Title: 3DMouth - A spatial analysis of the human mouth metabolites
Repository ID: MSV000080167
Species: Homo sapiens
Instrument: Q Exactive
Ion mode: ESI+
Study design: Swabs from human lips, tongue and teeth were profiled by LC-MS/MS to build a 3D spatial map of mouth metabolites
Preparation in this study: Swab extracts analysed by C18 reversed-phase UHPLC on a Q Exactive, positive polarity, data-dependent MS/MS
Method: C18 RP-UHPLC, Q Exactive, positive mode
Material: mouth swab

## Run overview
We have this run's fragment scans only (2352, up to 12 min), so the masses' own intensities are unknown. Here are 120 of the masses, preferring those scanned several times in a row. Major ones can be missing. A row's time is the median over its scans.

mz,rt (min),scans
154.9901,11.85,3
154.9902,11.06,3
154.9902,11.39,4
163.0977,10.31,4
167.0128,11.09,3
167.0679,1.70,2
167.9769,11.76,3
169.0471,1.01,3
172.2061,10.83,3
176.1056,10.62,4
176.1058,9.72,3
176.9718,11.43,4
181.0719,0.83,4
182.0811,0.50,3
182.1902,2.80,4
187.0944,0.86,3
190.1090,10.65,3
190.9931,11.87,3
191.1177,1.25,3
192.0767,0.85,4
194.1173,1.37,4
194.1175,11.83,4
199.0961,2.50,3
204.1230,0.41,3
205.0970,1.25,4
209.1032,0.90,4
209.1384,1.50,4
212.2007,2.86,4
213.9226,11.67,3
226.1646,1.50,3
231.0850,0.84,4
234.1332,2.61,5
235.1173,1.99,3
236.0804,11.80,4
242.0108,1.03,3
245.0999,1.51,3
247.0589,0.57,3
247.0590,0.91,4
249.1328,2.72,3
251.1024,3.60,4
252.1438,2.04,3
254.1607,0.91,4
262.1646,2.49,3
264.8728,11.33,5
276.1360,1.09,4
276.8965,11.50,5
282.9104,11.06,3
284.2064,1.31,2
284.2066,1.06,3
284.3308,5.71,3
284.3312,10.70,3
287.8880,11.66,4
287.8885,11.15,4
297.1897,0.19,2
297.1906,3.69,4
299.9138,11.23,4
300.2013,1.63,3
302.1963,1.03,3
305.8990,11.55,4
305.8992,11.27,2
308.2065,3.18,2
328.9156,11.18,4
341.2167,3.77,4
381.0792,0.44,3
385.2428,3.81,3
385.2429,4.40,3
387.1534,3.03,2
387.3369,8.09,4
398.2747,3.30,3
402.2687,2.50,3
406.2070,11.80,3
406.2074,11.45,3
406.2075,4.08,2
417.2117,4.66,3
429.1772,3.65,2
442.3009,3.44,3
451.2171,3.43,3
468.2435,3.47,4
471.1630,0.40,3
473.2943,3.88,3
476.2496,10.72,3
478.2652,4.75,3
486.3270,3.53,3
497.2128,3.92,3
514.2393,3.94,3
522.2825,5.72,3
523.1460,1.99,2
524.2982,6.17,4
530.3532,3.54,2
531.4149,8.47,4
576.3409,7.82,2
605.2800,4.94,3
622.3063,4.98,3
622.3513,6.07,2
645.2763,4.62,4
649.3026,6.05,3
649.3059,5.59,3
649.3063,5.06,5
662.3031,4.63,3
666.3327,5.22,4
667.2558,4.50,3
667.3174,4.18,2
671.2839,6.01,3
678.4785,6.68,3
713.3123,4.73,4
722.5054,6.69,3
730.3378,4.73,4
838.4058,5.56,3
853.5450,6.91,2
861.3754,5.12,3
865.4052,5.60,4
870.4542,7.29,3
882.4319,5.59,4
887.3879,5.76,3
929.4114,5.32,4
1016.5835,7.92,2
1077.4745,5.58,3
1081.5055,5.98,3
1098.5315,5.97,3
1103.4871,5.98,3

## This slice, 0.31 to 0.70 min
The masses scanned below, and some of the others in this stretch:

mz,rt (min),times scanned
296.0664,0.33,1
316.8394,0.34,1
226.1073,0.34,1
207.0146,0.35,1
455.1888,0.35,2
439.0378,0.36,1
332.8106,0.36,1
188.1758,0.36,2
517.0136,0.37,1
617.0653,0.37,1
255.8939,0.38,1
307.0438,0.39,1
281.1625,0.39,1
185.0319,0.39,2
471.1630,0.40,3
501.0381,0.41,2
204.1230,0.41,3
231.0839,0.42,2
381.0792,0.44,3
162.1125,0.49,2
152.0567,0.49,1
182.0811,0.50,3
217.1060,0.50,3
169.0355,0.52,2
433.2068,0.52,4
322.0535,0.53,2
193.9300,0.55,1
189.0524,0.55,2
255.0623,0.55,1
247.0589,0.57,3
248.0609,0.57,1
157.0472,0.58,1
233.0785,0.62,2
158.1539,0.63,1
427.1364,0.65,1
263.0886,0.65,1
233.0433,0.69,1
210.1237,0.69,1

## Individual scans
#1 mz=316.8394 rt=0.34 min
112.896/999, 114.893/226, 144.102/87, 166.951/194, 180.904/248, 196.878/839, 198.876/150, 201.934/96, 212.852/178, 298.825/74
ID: Reads as inorganic or metal-containing ion. (p = 0.80)

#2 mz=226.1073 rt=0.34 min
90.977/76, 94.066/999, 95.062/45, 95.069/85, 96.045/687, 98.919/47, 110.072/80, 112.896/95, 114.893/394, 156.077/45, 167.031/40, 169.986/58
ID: Likely formula C11H15NO4 ([M+H]+, ion C11H16NO4+). (p = 0.80).
Fragment ions:
- 96.045 C5H6NO+
- 94.066 C6H8N+

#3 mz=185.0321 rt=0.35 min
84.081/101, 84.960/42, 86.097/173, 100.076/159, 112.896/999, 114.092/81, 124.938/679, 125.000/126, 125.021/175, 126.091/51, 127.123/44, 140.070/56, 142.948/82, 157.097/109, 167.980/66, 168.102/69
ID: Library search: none. No formula scored well.

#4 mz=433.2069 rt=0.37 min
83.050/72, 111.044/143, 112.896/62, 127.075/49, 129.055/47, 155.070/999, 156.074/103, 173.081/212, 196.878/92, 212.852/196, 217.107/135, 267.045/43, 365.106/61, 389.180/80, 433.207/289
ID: [M+H]+ of C20H32O10; best candidate, uncertain: 1,4,7,14,17,20-hexaoxacyclohexacosane-8,13,21,26-tetrone, O=C1CCCCC(=O)OCCOCCOC(=O)CCCCC(=O)OCCOCCO1. (p = 0.64). Class: Carboxylic acids and derivatives.
Fragment ions:
- 433.207 precursor
- 389.180 C18H29O9+ (loss of C2H4O)
- 217.107 C10H17O5+
- 129.055 C6H9O3+
- 127.075 C7H11O2+
- 111.044 C6H7O2+
- 83.050 C5H7O+
Structure candidates for C20H32O10 [M+H]+, most likely first:
- 1,4,7,14,17,20-hexaoxacyclohexacosane-8,13,21,26-tetrone, O=C1CCCCC(=O)OCCOCCOC(=O)CCCCC(=O)OCCOCCO1, p=64%
- not listed, p=36%

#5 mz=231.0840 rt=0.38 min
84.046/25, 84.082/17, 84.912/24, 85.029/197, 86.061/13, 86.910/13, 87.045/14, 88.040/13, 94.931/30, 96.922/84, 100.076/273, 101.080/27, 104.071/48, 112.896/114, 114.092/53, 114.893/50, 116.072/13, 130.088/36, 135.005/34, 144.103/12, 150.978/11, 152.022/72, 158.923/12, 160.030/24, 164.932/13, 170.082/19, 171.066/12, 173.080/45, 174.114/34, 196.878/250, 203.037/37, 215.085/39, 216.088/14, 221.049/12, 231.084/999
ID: Best ion formula, uncertain: C8H16NaO6+. This spectrum alone may not be enough to confirm it.

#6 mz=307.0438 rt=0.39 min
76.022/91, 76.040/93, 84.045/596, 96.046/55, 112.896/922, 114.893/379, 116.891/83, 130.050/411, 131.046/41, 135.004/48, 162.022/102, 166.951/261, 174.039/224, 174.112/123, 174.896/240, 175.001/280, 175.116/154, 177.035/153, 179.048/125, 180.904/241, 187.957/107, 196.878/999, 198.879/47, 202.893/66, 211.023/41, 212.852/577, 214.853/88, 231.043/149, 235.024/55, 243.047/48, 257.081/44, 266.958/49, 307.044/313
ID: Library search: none. No formula scored well. Mass differences fit C5H8O4 to 175.001. Low-mass fragments fit 130.050 C5H8NO3+, 96.046 C5H6NO+, 84.045 C4H6NO+, 76.040 C2H6NO2+. Commonly read as 84.045 (glutamate or glutamine fragment), though other structures fit.

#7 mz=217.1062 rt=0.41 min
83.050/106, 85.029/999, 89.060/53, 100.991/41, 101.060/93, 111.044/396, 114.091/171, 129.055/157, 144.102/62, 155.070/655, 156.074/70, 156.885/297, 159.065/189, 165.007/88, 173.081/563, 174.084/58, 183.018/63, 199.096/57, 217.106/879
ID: Best ion formula, uncertain: C9H14N4NaO+. A better scan would help confirm this.

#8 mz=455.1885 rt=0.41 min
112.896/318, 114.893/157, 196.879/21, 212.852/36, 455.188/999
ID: Ion formula C20H32NaO10+; adduct and structure open. This ion alone may not settle the call.

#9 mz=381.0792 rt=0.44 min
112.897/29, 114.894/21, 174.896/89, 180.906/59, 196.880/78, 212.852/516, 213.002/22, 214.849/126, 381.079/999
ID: Reads as inorganic or metal-containing ion. (p = 0.80)

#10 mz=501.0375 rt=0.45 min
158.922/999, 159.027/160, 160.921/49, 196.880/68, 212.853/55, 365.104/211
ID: Reads as inorganic or metal-containing ion. A better scan would help confirm this. (p = 0.58)

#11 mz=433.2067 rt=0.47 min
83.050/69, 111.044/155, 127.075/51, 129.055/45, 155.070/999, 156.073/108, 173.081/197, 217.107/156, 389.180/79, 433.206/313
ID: [M+H]+ of C20H32O10; best candidate, uncertain: 1,4,7,14,17,20-hexaoxacyclohexacosane-8,13,21,26-tetrone, O=C1CCCCC(=O)OCCOCCOC(=O)CCCCC(=O)OCCOCCO1. (p = 0.67).
Fragment ions:
- 433.206 precursor
- 389.180 C18H29O9+ (loss of C2H4O)
- 217.107 C10H17O5+
- 129.055 C6H9O3+
- 127.075 C7H11O2+
- 111.044 C6H7O2+
- 83.050 C5H7O+
Structure candidates for C20H32O10 [M+H]+, most likely first:
- 1,4,7,14,17,20-hexaoxacyclohexacosane-8,13,21,26-tetrone, O=C1CCCCC(=O)OCCOCCOC(=O)CCCCC(=O)OCCOCCO1, p=67%
- not listed, p=33%

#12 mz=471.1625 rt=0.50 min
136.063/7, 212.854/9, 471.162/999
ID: Ion formula C20H32KO10+; adduct and structure open. This ion alone may not settle the call.

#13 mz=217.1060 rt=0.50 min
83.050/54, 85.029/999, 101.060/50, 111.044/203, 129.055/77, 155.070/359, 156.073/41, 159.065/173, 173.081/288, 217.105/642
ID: Best ion formula, uncertain: C9H14N4NaO+. A better scan would help confirm this.

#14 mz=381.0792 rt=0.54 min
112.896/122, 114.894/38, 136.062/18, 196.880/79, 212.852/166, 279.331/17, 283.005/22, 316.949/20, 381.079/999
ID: Reads as inorganic or metal-containing ion. (p = 0.80)

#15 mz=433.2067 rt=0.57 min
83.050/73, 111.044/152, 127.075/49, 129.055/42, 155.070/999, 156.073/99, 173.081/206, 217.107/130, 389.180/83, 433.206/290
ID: [M+H]+ of C20H32O10; best candidate, uncertain: 1,4,7,14,17,20-hexaoxacyclohexacosane-8,13,21,26-tetrone, O=C1CCCCC(=O)OCCOCCOC(=O)CCCCC(=O)OCCOCCO1. (p = 0.67).
Fragment ions:
- 433.206 precursor
- 389.180 C18H29O9+ (loss of C2H4O)
- 217.107 C10H17O5+
- 129.055 C6H9O3+
- 127.075 C7H11O2+
- 111.044 C6H7O2+
- 83.050 C5H7O+
Structure candidates for C20H32O10 [M+H]+, most likely first:
- 1,4,7,14,17,20-hexaoxacyclohexacosane-8,13,21,26-tetrone, O=C1CCCCC(=O)OCCOCCOC(=O)CCCCC(=O)OCCOCCO1, p=67%
- not listed, p=33%

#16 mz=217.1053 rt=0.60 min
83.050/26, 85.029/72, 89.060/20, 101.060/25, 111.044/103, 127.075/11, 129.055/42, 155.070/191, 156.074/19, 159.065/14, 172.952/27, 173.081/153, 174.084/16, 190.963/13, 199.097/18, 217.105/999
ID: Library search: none. Tentative formulas, best first: C10H17O5+ 0.74. If right, neutral C10H16O5, [M+H]+. Assuming C10H17O5+: fragments: 199.097 C10H15O4+, 159.065 C7H11O4+, 129.055 C6H9O3+, 127.075 C7H11O2+, 111.044 C6H7O2+, 101.060 C5H9O2+, 89.060 C4H9O2+, 85.029 C4H5O2+, 83.050 C5H7O+.

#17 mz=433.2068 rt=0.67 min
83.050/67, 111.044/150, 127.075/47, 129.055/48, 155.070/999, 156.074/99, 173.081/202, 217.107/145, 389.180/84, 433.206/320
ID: [M+H]+ of C20H32O10; best candidate, uncertain: 1,4,7,14,17,20-hexaoxacyclohexacosane-8,13,21,26-tetrone, O=C1CCCCC(=O)OCCOCCOC(=O)CCCCC(=O)OCCOCCO1. (p = 0.67). Class: Carboxylic acids and derivatives.
Fragment ions:
- 433.206 precursor
- 389.180 C18H29O9+ (loss of C2H4O)
- 217.107 C10H17O5+
- 129.055 C6H9O3+
- 127.075 C7H11O2+
- 111.044 C6H7O2+
- 83.050 C5H7O+
Structure candidates for C20H32O10 [M+H]+, most likely first:
- 1,4,7,14,17,20-hexaoxacyclohexacosane-8,13,21,26-tetrone, O=C1CCCCC(=O)OCCOCCOC(=O)CCCCC(=O)OCCOCCO1, p=67%
- not listed, p=33%

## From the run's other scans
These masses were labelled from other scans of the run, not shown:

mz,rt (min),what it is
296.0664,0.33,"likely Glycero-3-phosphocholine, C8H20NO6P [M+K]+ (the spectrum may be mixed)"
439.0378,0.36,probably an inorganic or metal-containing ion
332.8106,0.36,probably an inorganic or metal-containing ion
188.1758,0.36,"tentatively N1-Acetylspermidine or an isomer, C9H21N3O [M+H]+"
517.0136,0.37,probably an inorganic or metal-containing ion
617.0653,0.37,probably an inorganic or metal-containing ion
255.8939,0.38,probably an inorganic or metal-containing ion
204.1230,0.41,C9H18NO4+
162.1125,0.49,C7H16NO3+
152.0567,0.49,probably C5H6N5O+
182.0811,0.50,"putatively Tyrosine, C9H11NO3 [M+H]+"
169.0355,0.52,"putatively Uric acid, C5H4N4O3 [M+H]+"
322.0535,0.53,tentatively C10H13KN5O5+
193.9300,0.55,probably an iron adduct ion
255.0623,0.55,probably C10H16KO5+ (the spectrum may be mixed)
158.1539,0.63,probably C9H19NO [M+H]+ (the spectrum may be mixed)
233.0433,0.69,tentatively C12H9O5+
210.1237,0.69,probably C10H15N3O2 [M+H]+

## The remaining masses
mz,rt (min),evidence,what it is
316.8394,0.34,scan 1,probably an inorganic or metal-containing ion
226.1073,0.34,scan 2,probably C11H15NO4 [M+H]+
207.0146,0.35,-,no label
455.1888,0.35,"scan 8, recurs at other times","probably C20H32NaO10+ (perhaps background, or a peak's tail)"
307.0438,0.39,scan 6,no label
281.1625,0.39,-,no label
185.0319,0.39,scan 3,no label
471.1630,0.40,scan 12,probably C20H32KO10+
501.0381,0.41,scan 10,probably an inorganic or metal-containing ion
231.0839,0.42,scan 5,tentatively C8H16NaO6+
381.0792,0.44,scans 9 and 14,probably an inorganic or metal-containing ion
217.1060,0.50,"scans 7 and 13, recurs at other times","tentatively C9H14N4NaO+ (perhaps background, or a peak's tail)"
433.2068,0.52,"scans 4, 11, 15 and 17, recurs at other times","tentatively 1,4,7,14,17,20-hexaoxacyclohexacosane-8,13,21,26-tetrone, C20H32O10 [M+H]+, usually a lab contaminant (perhaps background, or a peak's tail)"
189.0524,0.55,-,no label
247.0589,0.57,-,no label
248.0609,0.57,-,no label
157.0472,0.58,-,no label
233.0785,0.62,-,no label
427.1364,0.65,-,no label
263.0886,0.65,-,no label